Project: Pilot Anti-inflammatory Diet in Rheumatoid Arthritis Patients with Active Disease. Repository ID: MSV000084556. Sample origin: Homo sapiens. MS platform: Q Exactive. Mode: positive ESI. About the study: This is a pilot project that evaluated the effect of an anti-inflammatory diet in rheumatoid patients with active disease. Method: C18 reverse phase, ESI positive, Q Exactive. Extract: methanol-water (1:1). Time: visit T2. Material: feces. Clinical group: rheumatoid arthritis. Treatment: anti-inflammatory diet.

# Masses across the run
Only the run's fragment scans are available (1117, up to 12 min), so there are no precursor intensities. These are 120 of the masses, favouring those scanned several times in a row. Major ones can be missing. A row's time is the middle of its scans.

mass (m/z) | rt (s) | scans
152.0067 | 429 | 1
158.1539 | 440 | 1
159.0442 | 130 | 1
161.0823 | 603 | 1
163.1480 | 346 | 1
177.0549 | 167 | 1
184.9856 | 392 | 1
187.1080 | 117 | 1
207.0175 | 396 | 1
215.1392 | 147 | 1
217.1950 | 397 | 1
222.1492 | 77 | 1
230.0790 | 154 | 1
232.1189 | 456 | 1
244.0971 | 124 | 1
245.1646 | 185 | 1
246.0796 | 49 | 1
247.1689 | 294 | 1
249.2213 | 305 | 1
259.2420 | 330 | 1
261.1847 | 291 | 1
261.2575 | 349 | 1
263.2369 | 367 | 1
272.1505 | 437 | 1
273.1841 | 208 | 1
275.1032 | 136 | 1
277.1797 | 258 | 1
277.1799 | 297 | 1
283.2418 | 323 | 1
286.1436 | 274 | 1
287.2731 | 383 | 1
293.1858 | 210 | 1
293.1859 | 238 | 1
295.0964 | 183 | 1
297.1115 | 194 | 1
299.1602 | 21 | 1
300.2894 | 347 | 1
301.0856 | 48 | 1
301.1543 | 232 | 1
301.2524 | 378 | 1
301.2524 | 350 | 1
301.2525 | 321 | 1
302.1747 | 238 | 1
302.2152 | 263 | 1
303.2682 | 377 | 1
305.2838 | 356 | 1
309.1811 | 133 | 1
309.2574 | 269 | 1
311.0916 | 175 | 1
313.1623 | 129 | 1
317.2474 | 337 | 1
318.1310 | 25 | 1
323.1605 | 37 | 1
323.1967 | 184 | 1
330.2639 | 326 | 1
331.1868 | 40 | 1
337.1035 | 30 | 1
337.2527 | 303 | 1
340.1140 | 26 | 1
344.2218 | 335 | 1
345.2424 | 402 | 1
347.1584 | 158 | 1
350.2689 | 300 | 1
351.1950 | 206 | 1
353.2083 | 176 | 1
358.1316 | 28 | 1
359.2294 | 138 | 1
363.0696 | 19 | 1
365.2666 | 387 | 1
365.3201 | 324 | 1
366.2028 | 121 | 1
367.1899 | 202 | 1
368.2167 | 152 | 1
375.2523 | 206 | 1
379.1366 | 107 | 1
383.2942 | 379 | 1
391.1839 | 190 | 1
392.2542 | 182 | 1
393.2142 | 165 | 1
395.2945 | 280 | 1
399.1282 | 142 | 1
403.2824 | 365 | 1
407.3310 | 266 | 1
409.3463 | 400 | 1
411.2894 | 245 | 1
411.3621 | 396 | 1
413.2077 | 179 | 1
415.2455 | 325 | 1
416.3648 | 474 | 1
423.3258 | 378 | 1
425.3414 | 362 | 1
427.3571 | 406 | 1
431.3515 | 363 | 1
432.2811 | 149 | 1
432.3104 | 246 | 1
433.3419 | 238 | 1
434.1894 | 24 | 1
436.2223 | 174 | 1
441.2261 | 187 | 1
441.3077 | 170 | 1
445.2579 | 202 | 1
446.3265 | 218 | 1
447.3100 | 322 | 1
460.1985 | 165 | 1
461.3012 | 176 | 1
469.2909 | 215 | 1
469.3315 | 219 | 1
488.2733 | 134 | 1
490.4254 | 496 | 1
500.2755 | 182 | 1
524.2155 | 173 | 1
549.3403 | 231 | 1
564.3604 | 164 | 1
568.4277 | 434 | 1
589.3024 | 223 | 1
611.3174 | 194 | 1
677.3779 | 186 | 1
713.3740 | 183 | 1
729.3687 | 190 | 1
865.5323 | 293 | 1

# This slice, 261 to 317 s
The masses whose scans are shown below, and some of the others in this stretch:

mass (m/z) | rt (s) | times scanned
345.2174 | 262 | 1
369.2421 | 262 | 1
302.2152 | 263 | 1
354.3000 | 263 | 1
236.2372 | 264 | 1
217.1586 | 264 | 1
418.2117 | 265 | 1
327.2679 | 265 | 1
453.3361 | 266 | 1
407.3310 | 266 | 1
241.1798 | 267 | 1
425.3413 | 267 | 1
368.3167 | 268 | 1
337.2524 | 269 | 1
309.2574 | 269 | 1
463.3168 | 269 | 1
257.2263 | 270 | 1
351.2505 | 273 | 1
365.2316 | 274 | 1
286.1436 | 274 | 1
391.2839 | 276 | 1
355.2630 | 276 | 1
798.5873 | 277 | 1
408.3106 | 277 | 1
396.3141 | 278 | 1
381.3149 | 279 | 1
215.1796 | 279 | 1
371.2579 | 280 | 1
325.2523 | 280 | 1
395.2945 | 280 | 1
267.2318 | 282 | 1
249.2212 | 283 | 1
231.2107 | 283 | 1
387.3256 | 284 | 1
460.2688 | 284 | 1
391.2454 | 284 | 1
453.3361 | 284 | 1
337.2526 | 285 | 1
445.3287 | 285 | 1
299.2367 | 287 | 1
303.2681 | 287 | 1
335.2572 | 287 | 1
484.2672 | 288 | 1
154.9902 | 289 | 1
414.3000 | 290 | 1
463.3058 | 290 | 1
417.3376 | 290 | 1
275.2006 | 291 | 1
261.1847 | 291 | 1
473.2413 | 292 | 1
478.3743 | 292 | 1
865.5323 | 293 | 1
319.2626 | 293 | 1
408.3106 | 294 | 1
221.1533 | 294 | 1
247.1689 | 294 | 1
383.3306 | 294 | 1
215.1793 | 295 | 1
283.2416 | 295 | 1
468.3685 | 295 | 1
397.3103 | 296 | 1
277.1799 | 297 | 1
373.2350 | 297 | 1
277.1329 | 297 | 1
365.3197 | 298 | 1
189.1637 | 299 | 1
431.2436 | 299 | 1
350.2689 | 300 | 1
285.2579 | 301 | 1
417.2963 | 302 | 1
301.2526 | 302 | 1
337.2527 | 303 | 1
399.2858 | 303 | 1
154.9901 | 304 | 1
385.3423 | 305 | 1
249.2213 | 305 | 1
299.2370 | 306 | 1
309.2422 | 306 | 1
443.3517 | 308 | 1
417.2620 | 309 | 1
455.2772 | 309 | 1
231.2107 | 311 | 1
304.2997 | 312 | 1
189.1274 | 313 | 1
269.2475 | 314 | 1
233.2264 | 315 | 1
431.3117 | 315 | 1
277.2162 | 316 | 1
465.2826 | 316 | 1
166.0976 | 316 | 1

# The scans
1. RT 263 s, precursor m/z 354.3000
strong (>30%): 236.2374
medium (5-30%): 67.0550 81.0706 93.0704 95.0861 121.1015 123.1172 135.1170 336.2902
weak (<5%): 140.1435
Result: Likely formula C21H39NO3 ([M+H]+, ion C21H40NO3+). Estimated probability 0.90.
Assigned peaks:
  67.0550 C5H7+
  81.0706 C6H9+
  93.0704 C7H9+
  95.0861 C7H11+
  121.1015 C9H13+
  123.1172 C9H15+
  135.1170 C10H15+
  140.1435 C9H18N+
  236.2374 C16H30N+ loss of C5H10O3
  336.2902 C21H38NO2+ loss of H2O

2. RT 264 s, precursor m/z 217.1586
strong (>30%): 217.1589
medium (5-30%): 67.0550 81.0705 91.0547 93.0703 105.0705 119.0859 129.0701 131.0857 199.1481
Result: The ion is C15H21O+. Estimated probability 1.00.
Assigned peaks:
  67.0550 C5H7+ loss of C10H14O
  81.0705 C6H9+ loss of C9H12O
  91.0547 C7H7+ loss of C8H14O
  93.0703 C7H9+ loss of C8H12O
  105.0705 C8H9+ loss of C7H12O
  119.0859 C9H11+ loss of C6H10O
  129.0701 C10H9+ loss of C5H12O
  131.0857 C10H11+ loss of C5H10O
  199.1481 C15H19+ loss of H2O
  217.1589 precursor

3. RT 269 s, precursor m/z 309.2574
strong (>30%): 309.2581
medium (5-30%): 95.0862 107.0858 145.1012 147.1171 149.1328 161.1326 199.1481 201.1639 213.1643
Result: The ion is C23H33+. This ion alone may not settle the call. Estimated probability 0.97.
Assigned peaks:
  95.0862 C7H11+
  107.0858 C8H11+
  145.1012 C11H13+ loss of C12H20
  147.1171 C11H15+ loss of C12H18
  149.1328 C11H17+ loss of C12H16
  161.1326 C12H17+ loss of C11H16
  199.1481 C15H19+ loss of C8H14
  201.1639 C15H21+ loss of C8H12
  213.1643 C16H21+ loss of C7H12
  309.2581 precursor

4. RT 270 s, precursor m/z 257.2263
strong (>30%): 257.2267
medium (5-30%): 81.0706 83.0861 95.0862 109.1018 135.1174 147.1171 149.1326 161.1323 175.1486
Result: The ion is C19H29+. Estimated probability 1.00. Likely class: Steroids and steroid derivatives.
Assigned peaks:
  81.0706 C6H9+ loss of C13H20
  83.0861 C6H11+ loss of C13H18
  95.0862 C7H11+ loss of C12H18
  109.1018 C8H13+ loss of C11H16
  135.1174 C10H15+ loss of C9H14
  147.1171 C11H15+ loss of C8H14
  149.1326 C11H17+ loss of C8H12
  161.1323 C12H17+ loss of C7H12
  175.1486 C13H19+ loss of C6H10
  257.2267 precursor
Ranked candidates:
  Androstane-3,17-diol, CC12CCC3C(CCC4CC(O)CCC43C)C1CCC2O as [M+H-2H2O]+: 0.12
  CC12CCCC1C1CC=C3CC(O)CCC3(C)C1CC2 as [M+H-H2O]+: 0.09
  CC12CCCC=C1CCC1C2CCC2(C)C(O)CCC12 as [M+H-H2O]+: 0.09
  none of these: 0.70

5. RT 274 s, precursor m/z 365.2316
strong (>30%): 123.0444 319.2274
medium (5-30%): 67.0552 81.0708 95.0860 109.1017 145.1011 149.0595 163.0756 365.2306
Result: Likely formula C21H32O5 ([M+H]+, ion C21H33O5+). Estimated probability 0.71.
Assigned peaks:
  67.0552 C5H7+
  81.0708 C6H9+
  95.0860 C7H11+
  109.1017 C8H13+
  123.0444 C7H7O2+
  145.1011 C11H13+
  149.0595 C9H9O2+
  163.0756 C10H11O2+
  319.2274 C20H31O3+ loss of CH2O2
  365.2306 precursor

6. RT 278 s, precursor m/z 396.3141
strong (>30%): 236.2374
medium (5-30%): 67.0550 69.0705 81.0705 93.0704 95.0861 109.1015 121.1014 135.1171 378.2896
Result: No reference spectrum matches. No confident formula. By mass alone: 135.1171 C10H15+, 121.1014 C9H13+, 109.1015 C8H13+, 95.0861 C7H11+, 93.0704 C7H9+, 81.0705 C6H9+, 69.0705 C5H9+.

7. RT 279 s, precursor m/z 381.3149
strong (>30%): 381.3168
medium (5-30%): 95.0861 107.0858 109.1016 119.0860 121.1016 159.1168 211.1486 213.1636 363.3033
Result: The ion is C27H41O+. Estimated probability 0.98. Likely class: Steroids and steroid derivatives.
Assigned peaks:
  95.0861 C7H11+
  107.0858 C8H11+
  109.1016 C8H13+
  119.0860 C9H11+
  121.1016 C9H13+
  159.1168 C12H15+
  211.1486 C16H19+ loss of C11H22O
  213.1636 C16H21+ loss of C11H20O
  381.3168 precursor
Ranked candidates:
  CC(CCCC(C)(C)O)C1CCC2C3=CC=C4CC(O)CC(O)C4(C)C3CCC21C as [M+H-2H2O]+: 0.07
  Calcitriol, C=C1C(=CC=C2CCCC3(C)C2CCC3C(C)CCCC(C)(C)O)CC(O)CC1O as [M+H-2H2O]+: 0.05
  epoxy-7alpha-hydroxycholesterol, CC(CCC1OC1(C)C)C1CCC2C3C(O)C=C4CC(O)CCC4(C)C3CCC12C as [M+H-2H2O]+: 0.03
  CC(C=CC1CC1C)C1CCC2C3=CC=C4CC(O)CCC4(C)C3CCC21C as [M+H]+: 0.03
  none of these: 0.82

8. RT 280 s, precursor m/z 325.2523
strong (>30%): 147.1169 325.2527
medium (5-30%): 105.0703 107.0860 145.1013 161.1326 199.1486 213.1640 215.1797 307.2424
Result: The ion is C23H33O+. Estimated probability 0.99.
Assigned peaks:
  105.0703 C8H9+
  107.0860 C8H11+
  145.1013 C11H13+ loss of C12H20O
  147.1169 C11H15+ loss of C12H18O
  161.1326 C12H17+ loss of C11H16O
  199.1486 C15H19+ loss of C8H14O
  213.1640 C16H21+ loss of C7H12O
  215.1797 C16H23+ loss of C7H10O
  307.2424 C23H31+ loss of H2O
  325.2527 precursor

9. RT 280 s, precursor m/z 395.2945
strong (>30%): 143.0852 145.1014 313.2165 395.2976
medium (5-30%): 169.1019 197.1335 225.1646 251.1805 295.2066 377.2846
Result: The ion is C27H39O2+. Estimated probability 0.99. Likely class: Steroids and steroid derivatives.
Assigned peaks:
  143.0852 C11H11+
  145.1014 C11H13+
  169.1019 C13H13+
  197.1335 C15H17+ loss of C12H22O2
  225.1646 C17H21+ loss of C10H18O2
  251.1805 C19H23+ loss of C8H16O2
  295.2066 C21H27O+ loss of C6H12O
  313.2165 C21H29O2+ loss of C6H10
  377.2846 C27H37O+ loss of H2O
  395.2976 precursor

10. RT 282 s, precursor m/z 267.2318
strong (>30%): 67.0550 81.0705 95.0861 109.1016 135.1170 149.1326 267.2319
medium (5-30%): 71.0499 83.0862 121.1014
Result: The ion is C17H31O2+. Estimated probability 0.99.
Assigned peaks:
  67.0550 C5H7+
  71.0499 C4H7O+ loss of C13H24O
  81.0705 C6H9+ loss of C11H22O2
  83.0862 C6H11+ loss of C11H20O2
  95.0861 C7H11+ loss of C10H20O2
  109.1016 C8H13+ loss of C9H18O2
  121.1014 C9H13+ loss of C8H18O2
  135.1170 C10H15+ loss of C7H16O2
  149.1326 C11H17+ loss of C6H14O2
  267.2319 precursor

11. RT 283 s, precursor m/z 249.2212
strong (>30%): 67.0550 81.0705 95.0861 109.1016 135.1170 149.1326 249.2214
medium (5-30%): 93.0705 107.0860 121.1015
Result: The ion is C17H29O+. Estimated probability 1.00.
Assigned peaks:
  67.0550 C5H7+ loss of C12H22O
  81.0705 C6H9+ loss of C11H20O
  93.0705 C7H9+ loss of C10H20O
  95.0861 C7H11+ loss of C10H18O
  107.0860 C8H11+ loss of C9H18O
  109.1016 C8H13+ loss of C9H16O
  121.1015 C9H13+ loss of C8H16O
  135.1170 C10H15+ loss of C7H14O
  149.1326 C11H17+ loss of C6H12O
  249.2214 precursor

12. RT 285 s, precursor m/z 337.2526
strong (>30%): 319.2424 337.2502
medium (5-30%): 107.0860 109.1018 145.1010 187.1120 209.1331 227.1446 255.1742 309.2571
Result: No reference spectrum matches. No confident formula. Losses from the precursor: H2O to 319.2424. By mass alone: 145.1010 C11H13+, 109.1018 C8H13+, 107.0860 C8H11+.

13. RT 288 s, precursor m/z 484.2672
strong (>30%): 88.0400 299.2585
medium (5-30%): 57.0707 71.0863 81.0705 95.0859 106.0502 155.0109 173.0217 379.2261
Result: Tentatively the lipid LPS 15:0 (C21H42NO9P, [M+H]+). Estimated probability 0.59.
Assigned peaks:
  57.0707 C4H9+
  71.0863 C5H11+
  81.0705 C6H9+
  88.0400 C3H6NO2+
  95.0859 C7H11+
  106.0502 C3H8NO3+
  155.0109 C3H8O5P+
  173.0217 C3H10O6P+
  299.2585 C18H35O3+ loss of C3H8NO6P
  379.2261 C18H36O6P+ loss of C3H7NO3

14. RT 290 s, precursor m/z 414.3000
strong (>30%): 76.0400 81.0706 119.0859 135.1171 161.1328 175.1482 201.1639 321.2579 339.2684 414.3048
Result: Glycoursodeoxycholic acid, C26H43NO5, [M+H-2H2O]+, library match (level 2). SMILES CC(CCC(=O)NCC(=O)O)C1CCC2C3C(O)CC4CC(O)CCC4(C)C3CCC12C A positional isomer or stereoisomer could give the same spectrum.
Assigned peaks:
  76.0400 C2H6NO2+
  81.0706 C6H9+
  119.0859 C9H11+
  135.1171 C10H15+
  161.1328 C12H17+
  175.1482 C13H19+
  201.1639 C15H21+
  321.2579 C24H33+ loss of C2H7NO3
  339.2684 C24H35O+ loss of C2H5NO2
  414.3048 precursor

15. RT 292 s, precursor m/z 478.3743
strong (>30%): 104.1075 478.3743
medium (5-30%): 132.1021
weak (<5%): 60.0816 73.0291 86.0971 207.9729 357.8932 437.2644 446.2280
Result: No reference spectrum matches. Tentative formulas, best first: C25H52NO7+ 0.73. By mass alone: 132.1021 C6H14NO2+, 104.1075 C5H14NO+.

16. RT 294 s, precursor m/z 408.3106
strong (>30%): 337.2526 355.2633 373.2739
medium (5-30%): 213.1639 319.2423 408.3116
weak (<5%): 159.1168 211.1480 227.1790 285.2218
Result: The ion is C24H42NO4+. Estimated probability 1.00. Likely class: Steroids and steroid derivatives.
Assigned peaks:
  159.1168 C12H15+
  213.1639 C16H21+
  319.2423 C24H31+
  337.2526 C24H33O+
  355.2633 C24H35O2+ loss of 2 H2O + NH3
  373.2739 C24H37O3+ loss of H2O + NH3
  408.3116 precursor

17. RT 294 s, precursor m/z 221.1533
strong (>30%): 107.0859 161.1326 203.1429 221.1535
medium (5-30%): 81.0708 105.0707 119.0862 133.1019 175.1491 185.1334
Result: The ion is C14H21O2+. Estimated probability 1.00.
Assigned peaks:
  81.0708 C6H9+ loss of C8H12O2
  105.0707 C8H9+ loss of C6H12O2
  107.0859 C8H11+ loss of C6H10O2
  119.0862 C9H11+ loss of C5H10O2
  133.1019 C10H13+ loss of C4H8O2
  161.1326 C12H17+ loss of C2H4O2
  175.1491 C13H19+ loss of CH2O2
  185.1334 C14H17+ loss of 2 H2O
  203.1429 C14H19O+ loss of H2O
  221.1535 precursor

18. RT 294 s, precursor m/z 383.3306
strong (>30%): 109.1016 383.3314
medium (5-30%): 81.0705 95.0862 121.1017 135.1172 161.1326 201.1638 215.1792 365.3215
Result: The ion is C27H43O+. Estimated probability 1.00. Likely class: Steroids and steroid derivatives.
Assigned peaks:
  81.0705 C6H9+
  95.0862 C7H11+
  109.1016 C8H13+
  121.1017 C9H13+
  135.1172 C10H15+
  161.1326 C12H17+
  201.1638 C15H21+ loss of C12H22O
  215.1792 C16H23+ loss of C11H20O
  365.3215 C27H41+ loss of H2O
  383.3314 precursor

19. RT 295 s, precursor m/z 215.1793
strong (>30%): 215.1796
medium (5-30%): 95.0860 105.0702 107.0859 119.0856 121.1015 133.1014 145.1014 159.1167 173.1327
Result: The ion is C16H23+. Estimated probability 1.00.
Assigned peaks:
  95.0860 C7H11+ loss of C9H12
  105.0702 C8H9+ loss of C8H14
  107.0859 C8H11+ loss of C8H12
  119.0856 C9H11+ loss of C7H12
  121.1015 C9H13+ loss of C7H10
  133.1014 C10H13+ loss of C6H10
  145.1014 C11H13+ loss of C5H10
  159.1167 C12H15+ loss of C4H8
  173.1327 C13H17+ loss of C3H6
  215.1796 precursor

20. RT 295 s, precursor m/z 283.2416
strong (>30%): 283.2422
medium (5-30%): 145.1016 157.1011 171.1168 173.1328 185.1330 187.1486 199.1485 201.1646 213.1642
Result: The ion is C21H31+. Estimated probability 0.99.
Assigned peaks:
  145.1016 C11H13+ loss of C10H18
  157.1011 C12H13+ loss of C9H18
  171.1168 C13H15+ loss of C8H16
  173.1328 C13H17+ loss of C8H14
  185.1330 C14H17+ loss of C7H14
  187.1486 C14H19+ loss of C7H12
  199.1485 C15H19+ loss of C6H12
  201.1646 C15H21+ loss of C6H10
  213.1642 C16H21+ loss of C5H10
  283.2422 precursor

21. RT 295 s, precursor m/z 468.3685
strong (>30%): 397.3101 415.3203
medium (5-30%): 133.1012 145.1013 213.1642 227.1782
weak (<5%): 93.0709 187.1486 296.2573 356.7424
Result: The ion is C27H50NO5+. Estimated probability 1.00. Likely class: Steroids and steroid derivatives.
Assigned peaks:
  93.0709 C7H9+
  133.1012 C10H13+
  145.1013 C11H13+
  187.1486 C14H19+
  213.1642 C16H21+
  397.3101 C27H41O2+
  415.3203 C27H43O3+ loss of 2 H2O + NH3

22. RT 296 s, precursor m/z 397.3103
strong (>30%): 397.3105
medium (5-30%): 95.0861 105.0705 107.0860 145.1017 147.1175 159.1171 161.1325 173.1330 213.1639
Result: The ion is C27H41O2+. Estimated probability 1.00. Likely class: Steroids and steroid derivatives.
Assigned peaks:
  95.0861 C7H11+
  105.0705 C8H9+
  107.0860 C8H11+
  145.1017 C11H13+
  147.1175 C11H15+
  159.1171 C12H15+
  161.1325 C12H17+
  173.1330 C13H17+
  213.1639 C16H21+ loss of C11H20O2
  397.3105 precursor

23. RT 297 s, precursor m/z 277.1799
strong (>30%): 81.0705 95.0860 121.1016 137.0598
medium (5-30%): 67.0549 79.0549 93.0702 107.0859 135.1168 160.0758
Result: The ion is C17H25O3+. Estimated probability 0.99.
Assigned peaks:
  67.0549 C5H7+
  79.0549 C6H7+ loss of C11H18O3
  81.0705 C6H9+ loss of C11H16O3
  93.0702 C7H9+ loss of C10H16O3
  95.0860 C7H11+ loss of C10H14O3
  107.0859 C8H11+ loss of C9H14O3
  121.1016 C9H13+ loss of C8H12O3
  135.1168 C10H15+ loss of C7H10O3
  137.0598 C8H9O2+ loss of C9H16O

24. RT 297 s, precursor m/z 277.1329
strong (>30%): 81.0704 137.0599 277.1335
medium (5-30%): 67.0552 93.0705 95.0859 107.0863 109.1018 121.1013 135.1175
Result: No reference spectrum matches. Tentative formulas, best first: C10H21N4O3S+ 0.10. By mass alone: 135.1175 C10H15+, 121.1013 C9H13+, 109.1018 C8H13+, 107.0863 C8H11+, 95.0859 C7H11+, 93.0705 C7H9+, 81.0704 C6H9+.

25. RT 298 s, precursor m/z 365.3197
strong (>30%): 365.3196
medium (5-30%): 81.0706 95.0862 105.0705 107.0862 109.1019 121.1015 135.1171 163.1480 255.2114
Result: The ion is C27H41+. Estimated probability 0.99.
Assigned peaks:
  81.0706 C6H9+
  95.0862 C7H11+
  105.0705 C8H9+
  107.0862 C8H11+
  109.1019 C8H13+
  121.1015 C9H13+
  135.1171 C10H15+
  163.1480 C12H19+
  255.2114 C19H27+ loss of C8H14
  365.3196 precursor

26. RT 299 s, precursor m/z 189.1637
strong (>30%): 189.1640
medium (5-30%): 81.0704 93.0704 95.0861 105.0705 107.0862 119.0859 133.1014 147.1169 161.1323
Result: The ion is C14H21+. Estimated probability 1.00.
Assigned peaks:
  81.0704 C6H9+ loss of C8H12
  93.0704 C7H9+ loss of C7H12
  95.0861 C7H11+ loss of C7H10
  105.0705 C8H9+ loss of C6H12
  107.0862 C8H11+ loss of C6H10
  119.0859 C9H11+ loss of C5H10
  133.1014 C10H13+ loss of C4H8
  147.1169 C11H15+ loss of C3H6
  161.1323 C12H17+ loss of C2H4
  189.1640 precursor

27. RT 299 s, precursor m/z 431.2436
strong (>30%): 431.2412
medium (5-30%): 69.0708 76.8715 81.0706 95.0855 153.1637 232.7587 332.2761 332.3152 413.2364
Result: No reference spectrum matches. No confident formula. By mass alone: 153.1637 C11H21+, 95.0855 C7H11+, 81.0706 C6H9+.

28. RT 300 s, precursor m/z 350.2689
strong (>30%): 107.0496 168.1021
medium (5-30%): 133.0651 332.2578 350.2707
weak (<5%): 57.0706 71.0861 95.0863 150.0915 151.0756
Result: Likely formula C21H35NO3 ([M+H]+, ion C21H36NO3+). Estimated probability 0.99.
Assigned peaks:
  57.0706 C4H9+
  71.0861 C5H11+
  107.0496 C7H7O+
  133.0651 C9H9O+
  150.0915 C9H12NO+
  168.1021 C9H14NO2+ loss of C12H22O
  350.2707 precursor
Ranked candidates for C21H35NO3 [M+H]+:
  CCCCCCCCCCCC(=O)NC(CO)Cc1ccc(O)cc1 (in silico): 0.23
  none of these: 0.77

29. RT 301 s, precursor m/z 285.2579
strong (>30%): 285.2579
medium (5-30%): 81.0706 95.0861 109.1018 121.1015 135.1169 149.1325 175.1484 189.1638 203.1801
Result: Tentatively pregnanediol, CC(O)C1CCC2C3CCC4CC(O)CCC4(C)C3CCC12C (C21H36O2, [M+H-2H2O]+). Estimated probability 0.52.
Assigned peaks:
  81.0706 C6H9+
  95.0861 C7H11+ loss of C14H22
  109.1018 C8H13+ loss of C13H20
  121.1015 C9H13+ loss of C12H20
  135.1169 C10H15+ loss of C11H18
  149.1325 C11H17+ loss of C10H16
  175.1484 C13H19+ loss of C8H14
  189.1638 C14H21+ loss of C7H12
  203.1801 C15H23+ loss of C6H10
  285.2579 precursor
Ranked candidates for C21H36O2 [M+H-2H2O]+:
  pregnanediol, CC(O)C1CCC2C3CCC4CC(O)CCC4(C)C3CCC12C: 0.52
  none of these: 0.48

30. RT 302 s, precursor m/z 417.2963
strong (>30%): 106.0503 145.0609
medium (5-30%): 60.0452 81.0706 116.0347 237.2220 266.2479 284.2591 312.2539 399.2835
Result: Likely formula C21H40N2O6 ([M+H]+, ion C21H41N2O6+). Estimated probability 0.96. Likely class: Carboxylic acids and derivatives.
Assigned peaks:
  60.0452 C2H6NO+
  81.0706 C6H9+
  106.0503 C3H8NO3+
  116.0347 C4H6NO3+
  145.0609 C5H9N2O3+
  237.2220 C16H29O+ loss of C5H12N2O5
  266.2479 C17H32NO+ loss of C4H9NO5
  284.2591 C17H34NO2+ loss of C4H7NO4
  312.2539 C18H34NO3+ loss of C3H7NO3
Ranked candidates for C21H40N2O6 [M+H]+:
  CCCCCCCCCCCCCC(O)CC(=O)NCC(=O)NC(CO)C(=O)O (in silico): 0.15
  CC(C)CCCCCCCCCCC(O)CC(=O)NCC(=O)NC(CO)C(=O)O (in silico): 0.06
  none of these: 0.79

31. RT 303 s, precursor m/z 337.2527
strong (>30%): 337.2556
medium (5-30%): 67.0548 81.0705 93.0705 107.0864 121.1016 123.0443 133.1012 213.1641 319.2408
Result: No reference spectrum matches. No confident formula. By mass alone: 133.1012 C10H13+, 123.0443 C7H7O2+, 121.1016 C9H13+, 107.0864 C8H11+, 93.0705 C7H9+, 81.0705 C6H9+, 67.0548 C5H7+.

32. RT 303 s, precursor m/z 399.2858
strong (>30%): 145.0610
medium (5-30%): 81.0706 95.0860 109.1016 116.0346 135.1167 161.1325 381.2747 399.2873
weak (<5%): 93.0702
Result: Elutes with scan 30, and the two masses fit one molecule, C21H40N2O6, as [M+H]+ there and [M+H-H2O]+ here. So this ion is probably C21H39N2O5+.
Assigned peaks:
  81.0706 C6H9+
  95.0860 C7H11+
  109.1016 C8H13+
  116.0346 C4H6NO3+
  135.1167 C10H15+
  145.0610 C5H9N2O3+
  161.1325 C12H17+
  381.2747 C21H37N2O4+ loss of H2O
  399.2873 precursor

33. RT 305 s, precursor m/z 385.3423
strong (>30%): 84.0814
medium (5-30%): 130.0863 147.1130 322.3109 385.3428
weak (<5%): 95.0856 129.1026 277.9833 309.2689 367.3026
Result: Likely formula C22H44N2O3 ([M+H]+, ion C22H45N2O3+). Estimated probability 0.98. Likely class: Carboxylic acids and derivatives.
Assigned peaks:
  84.0814 C5H10N+
  130.0863 C6H12NO2+
  147.1130 C6H15N2O2+
  322.3109 C21H40NO+ loss of CH5NO2
  385.3428 precursor
Ranked candidates for C22H44N2O3 [M+H]+:
  2-amino-6-(hexadecanoylamino)hexanoic acid, CCCCCCCCCCCCCCCC(=O)NCCCCC(N)C(=O)O: 0.18
  Lys-C16:0, CCCCCCCCCCCCCCCC(=O)NC(CCCCN)C(=O)O: 0.12
  none of these: 0.70

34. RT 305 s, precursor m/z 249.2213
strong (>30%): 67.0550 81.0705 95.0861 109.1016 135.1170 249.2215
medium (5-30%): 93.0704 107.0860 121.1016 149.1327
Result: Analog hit: FA 18:2 | [M+H-H2O]+ | delta -14.0157 | -CH2. Ion formula C17H29O+.
Assigned peaks:
  67.0550 C5H7+ loss of C12H22O
  81.0705 C6H9+ loss of C11H20O
  93.0704 C7H9+ loss of C10H20O
  95.0861 C7H11+ loss of C10H18O
  107.0860 C8H11+ loss of C9H18O
  109.1016 C8H13+ loss of C9H16O
  121.1016 C9H13+ loss of C8H16O
  135.1170 C10H15+ loss of C7H14O
  149.1327 C11H17+ loss of C6H12O
  249.2215 precursor

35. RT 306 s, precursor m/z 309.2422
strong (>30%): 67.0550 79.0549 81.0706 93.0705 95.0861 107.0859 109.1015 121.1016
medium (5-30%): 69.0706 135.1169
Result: The ion is C19H33O3+. Estimated probability 1.00.
Assigned peaks:
  67.0550 C5H7+
  69.0706 C5H9+
  79.0549 C6H7+
  81.0706 C6H9+
  93.0705 C7H9+
  95.0861 C7H11+
  107.0859 C8H11+
  109.1015 C8H13+
  121.1016 C9H13+ loss of C10H20O3
  135.1169 C10H15+ loss of C9H18O3
Ranked candidates for C19H34O4 [M+H-H2O]+:
  Avocadyne Acetate, C#CCCCCCCCCCCCC(O)CC(O)COC(C)=O: 0.11
  none of these: 0.89

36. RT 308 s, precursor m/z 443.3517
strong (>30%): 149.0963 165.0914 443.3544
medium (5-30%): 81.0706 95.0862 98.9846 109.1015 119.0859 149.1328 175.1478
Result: The ion is C29H47O3+. This scan alone may not settle the call. Estimated probability 0.97.
Assigned peaks:
  81.0706 C6H9+
  95.0862 C7H11+
  109.1015 C8H13+
  119.0859 C9H11+
  149.0963 C10H13O+
  149.1328 C11H17+
  165.0914 C10H13O2+
  175.1478 C13H19+
  443.3544 precursor
Ranked candidates:
  CC(=CCCC(C)(O)C=Cc1c(C)c(O)c(C)c(C)c1O)CCC=C(C)CCCC(C)C as [M+H]+: 0.07
  13'-carboxy-alpha-tocopherol, Cc1c(C)c2c(c(C)c1O)CCC(C)(CCCC(C)CCCC(C)CCCC(C)C(=O)O)O2 as [M+H-H2O]+: 0.04
  none of these: 0.89

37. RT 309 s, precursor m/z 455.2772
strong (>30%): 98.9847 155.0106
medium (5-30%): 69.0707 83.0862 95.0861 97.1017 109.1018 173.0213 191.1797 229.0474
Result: Likely formula C21H43O8P ([M+H]+, ion C21H44O8P+). Estimated probability 0.94. Likely class: Glycerophospholipids.
Assigned peaks:
  69.0707 C5H9+
  83.0862 C6H11+
  95.0861 C7H11+
  97.1017 C7H13+
  98.9847 H4O4P+
  109.1018 C8H13+
  155.0106 C3H8O5P+
  173.0213 C3H10O6P+
  191.1797 C14H23+
  229.0474 C6H14O7P+

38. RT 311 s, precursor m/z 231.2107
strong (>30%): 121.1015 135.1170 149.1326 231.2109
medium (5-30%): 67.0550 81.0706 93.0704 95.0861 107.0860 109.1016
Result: The ion is C17H27+. Estimated probability 1.00.
Assigned peaks:
  67.0550 C5H7+ loss of C12H20
  81.0706 C6H9+ loss of C11H18
  93.0704 C7H9+ loss of C10H18
  95.0861 C7H11+ loss of C10H16
  107.0860 C8H11+ loss of C9H16
  109.1016 C8H13+ loss of C9H14
  121.1015 C9H13+ loss of C8H14
  135.1170 C10H15+ loss of C7H12
  149.1326 C11H17+ loss of C6H10
  231.2109 precursor
Ranked candidates for C17H28O [M+H-H2O]+:
  OC1(C2CCC3CCCCC3C2)C2CCCCC21: 0.11
  8-(cyclohepten-1-yl)spiro[4.5]decan-8-ol, OC1(C2=CCCCCC2)CCC2(CCCC2)CC1: 0.05
  di(cycloocten-1-yl)methanol, OC(C1=CCCCCCC1)C1=CCCCCCC1: 0.04
  none of these: 0.80

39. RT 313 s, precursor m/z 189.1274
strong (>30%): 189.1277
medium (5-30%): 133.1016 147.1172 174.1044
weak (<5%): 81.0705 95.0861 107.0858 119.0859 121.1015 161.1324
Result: The ion is C13H17O+. Estimated probability 0.99.
Assigned peaks:
  81.0705 C6H9+ loss of C7H8O
  95.0861 C7H11+ loss of C6H6O
  107.0858 C8H11+ loss of C5H6O
  119.0859 C9H11+ loss of C4H6O
  121.1015 C9H13+ loss of C4H4O
  133.1016 C10H13+ loss of C3H4O
  147.1172 C11H15+ loss of C2H2O
  161.1324 C12H17+ loss of CO
  174.1044 C12H14O+•
  189.1277 precursor

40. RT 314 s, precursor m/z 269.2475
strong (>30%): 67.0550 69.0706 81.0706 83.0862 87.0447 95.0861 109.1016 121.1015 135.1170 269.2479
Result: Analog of FA 16:1; mass difference +14.0157, +CH2. So [M+H]+ of C17H32O2. Suggests one more CH2 (methylated form or homolog). Treat the relationship as a lead only.
Assigned peaks:
  67.0550 C5H7+
  69.0706 C5H9+
  81.0706 C6H9+ loss of C11H24O2
  83.0862 C6H11+ loss of C11H22O2
  95.0861 C7H11+ loss of C10H22O2
  109.1016 C8H13+ loss of C9H20O2
  121.1015 C9H13+
  135.1170 C10H15+
  269.2479 precursor

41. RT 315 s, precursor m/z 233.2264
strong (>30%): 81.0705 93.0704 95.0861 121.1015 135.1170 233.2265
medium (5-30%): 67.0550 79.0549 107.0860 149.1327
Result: Comes out with scan 40, and the two masses fit one molecule, C17H32O2, as [M+H]+ there and [M+H-2H2O]+ here. That would make the ion C17H29+.
Assigned peaks:
  67.0550 C5H7+ loss of C12H22
  79.0549 C6H7+ loss of C11H22
  81.0705 C6H9+ loss of C11H20
  93.0704 C7H9+ loss of C10H20
  95.0861 C7H11+ loss of C10H18
  107.0860 C8H11+ loss of C9H18
  121.1015 C9H13+ loss of C8H16
  135.1170 C10H15+ loss of C7H14
  149.1327 C11H17+ loss of C6H12
  233.2265 precursor

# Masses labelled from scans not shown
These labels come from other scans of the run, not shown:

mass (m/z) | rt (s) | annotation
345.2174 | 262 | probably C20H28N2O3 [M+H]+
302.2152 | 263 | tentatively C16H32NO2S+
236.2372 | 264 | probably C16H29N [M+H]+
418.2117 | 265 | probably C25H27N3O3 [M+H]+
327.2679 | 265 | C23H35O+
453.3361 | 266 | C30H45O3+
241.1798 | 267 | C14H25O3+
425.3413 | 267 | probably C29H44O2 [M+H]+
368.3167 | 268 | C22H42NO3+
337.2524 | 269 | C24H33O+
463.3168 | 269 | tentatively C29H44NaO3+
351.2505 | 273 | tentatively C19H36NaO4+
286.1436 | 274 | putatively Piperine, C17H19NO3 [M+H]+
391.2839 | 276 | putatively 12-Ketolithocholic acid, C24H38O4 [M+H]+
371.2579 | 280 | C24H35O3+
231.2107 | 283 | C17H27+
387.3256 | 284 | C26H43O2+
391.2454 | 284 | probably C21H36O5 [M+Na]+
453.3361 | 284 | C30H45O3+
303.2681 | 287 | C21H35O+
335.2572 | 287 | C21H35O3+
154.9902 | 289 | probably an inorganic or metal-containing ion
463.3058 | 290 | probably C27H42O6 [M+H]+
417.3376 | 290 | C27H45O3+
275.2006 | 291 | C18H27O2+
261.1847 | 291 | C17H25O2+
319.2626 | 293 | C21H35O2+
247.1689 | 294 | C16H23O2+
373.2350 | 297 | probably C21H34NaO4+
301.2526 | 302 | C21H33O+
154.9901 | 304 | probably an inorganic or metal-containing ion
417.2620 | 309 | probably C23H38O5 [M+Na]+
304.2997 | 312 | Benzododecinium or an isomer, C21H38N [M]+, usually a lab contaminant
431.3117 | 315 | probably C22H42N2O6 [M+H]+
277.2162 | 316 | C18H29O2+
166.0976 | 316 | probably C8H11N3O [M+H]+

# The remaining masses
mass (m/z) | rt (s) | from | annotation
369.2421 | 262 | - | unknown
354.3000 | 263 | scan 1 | probably C21H39NO3 [M+H]+
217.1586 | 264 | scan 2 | C15H21O+
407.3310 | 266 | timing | probably [M+H-H2O]+ of the molecule that gives 425.3413 (C29H44O2)
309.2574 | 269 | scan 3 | probably C23H33+
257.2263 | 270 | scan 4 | C19H29+
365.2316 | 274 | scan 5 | probably C21H32O5 [M+H]+
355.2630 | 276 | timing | probably [M+H-2H2O]+ of the molecule that gives 391.2839 (putatively 12-Ketolithocholic acid)
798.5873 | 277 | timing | probably [2M+NH4]+ of the molecule that gives 391.2839 (putatively 12-Ketolithocholic acid)
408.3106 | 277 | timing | probably [M+NH4]+ of the molecule that gives 391.2839 (putatively 12-Ketolithocholic acid)
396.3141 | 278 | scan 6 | unknown
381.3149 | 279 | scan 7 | C27H41O+
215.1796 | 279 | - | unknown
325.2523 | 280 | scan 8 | C23H33O+
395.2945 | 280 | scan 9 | C27H39O2+
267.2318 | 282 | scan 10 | C17H31O2+
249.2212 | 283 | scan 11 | C17H29O+
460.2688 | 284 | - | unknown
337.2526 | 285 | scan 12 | unknown
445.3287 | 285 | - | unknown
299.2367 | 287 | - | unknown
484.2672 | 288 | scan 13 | tentatively LPS 15:0, C21H42NO9P [M+H]+
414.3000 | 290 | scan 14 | putatively Glycoursodeoxycholic acid, C26H43NO5 [M+H-2H2O]+
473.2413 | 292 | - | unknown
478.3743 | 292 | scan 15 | unknown
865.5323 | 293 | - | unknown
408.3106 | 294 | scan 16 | C24H42NO4+
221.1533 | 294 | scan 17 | C14H21O2+
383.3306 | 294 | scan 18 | C27H43O+
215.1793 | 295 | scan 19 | C16H23+
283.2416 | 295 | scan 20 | C21H31+
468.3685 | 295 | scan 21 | C27H50NO5+
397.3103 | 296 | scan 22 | C27H41O2+
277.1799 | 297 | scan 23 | C17H25O3+
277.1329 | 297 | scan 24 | unknown
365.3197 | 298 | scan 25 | C27H41+
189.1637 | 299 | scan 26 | C14H21+
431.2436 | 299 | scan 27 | unknown
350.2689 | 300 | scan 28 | probably C21H35NO3 [M+H]+
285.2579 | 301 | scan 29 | tentatively pregnanediol, C21H36O2 [M+H-2H2O]+
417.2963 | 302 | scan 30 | probably C21H40N2O6 [M+H]+
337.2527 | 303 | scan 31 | unknown
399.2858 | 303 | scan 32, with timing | probably [M+H-H2O]+ of the molecule that gives 417.2963 (C21H40N2O6)
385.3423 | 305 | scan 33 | probably C22H44N2O3 [M+H]+
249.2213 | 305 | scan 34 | C17H29O+
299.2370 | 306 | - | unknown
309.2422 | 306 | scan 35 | C19H33O3+
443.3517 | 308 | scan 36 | probably C29H47O3+
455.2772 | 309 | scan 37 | probably C21H43O8P [M+H]+
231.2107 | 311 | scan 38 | C17H27+
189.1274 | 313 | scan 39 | C13H17O+
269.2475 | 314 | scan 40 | probably C17H32O2 [M+H]+
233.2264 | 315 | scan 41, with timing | probably [M+H-2H2O]+ of the molecule that gives 269.2475 (C17H32O2)
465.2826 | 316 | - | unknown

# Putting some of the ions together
- At 267 s, 2 masses probably come from one molecule, C29H44O2: 425.3413 [M+H]+ and 407.3310 [M+H-H2O]+.
- At 276 s, 4 masses probably come from one molecule, putatively 12-Ketolithocholic acid (C24H38O4): 391.2839 [M+H]+, 408.3106 [M+NH4]+, 355.2630 [M+H-2H2O]+ and 798.5873 [2M+NH4]+.
- At 302 s, 2 masses probably come from one molecule, C21H40N2O6: 417.2963 [M+H]+ and 399.2858 [M+H-H2O]+.
- At 314 s, 2 masses probably come from one molecule, C17H32O2: 269.2475 [M+H]+ and 233.2264 [M+H-2H2O]+.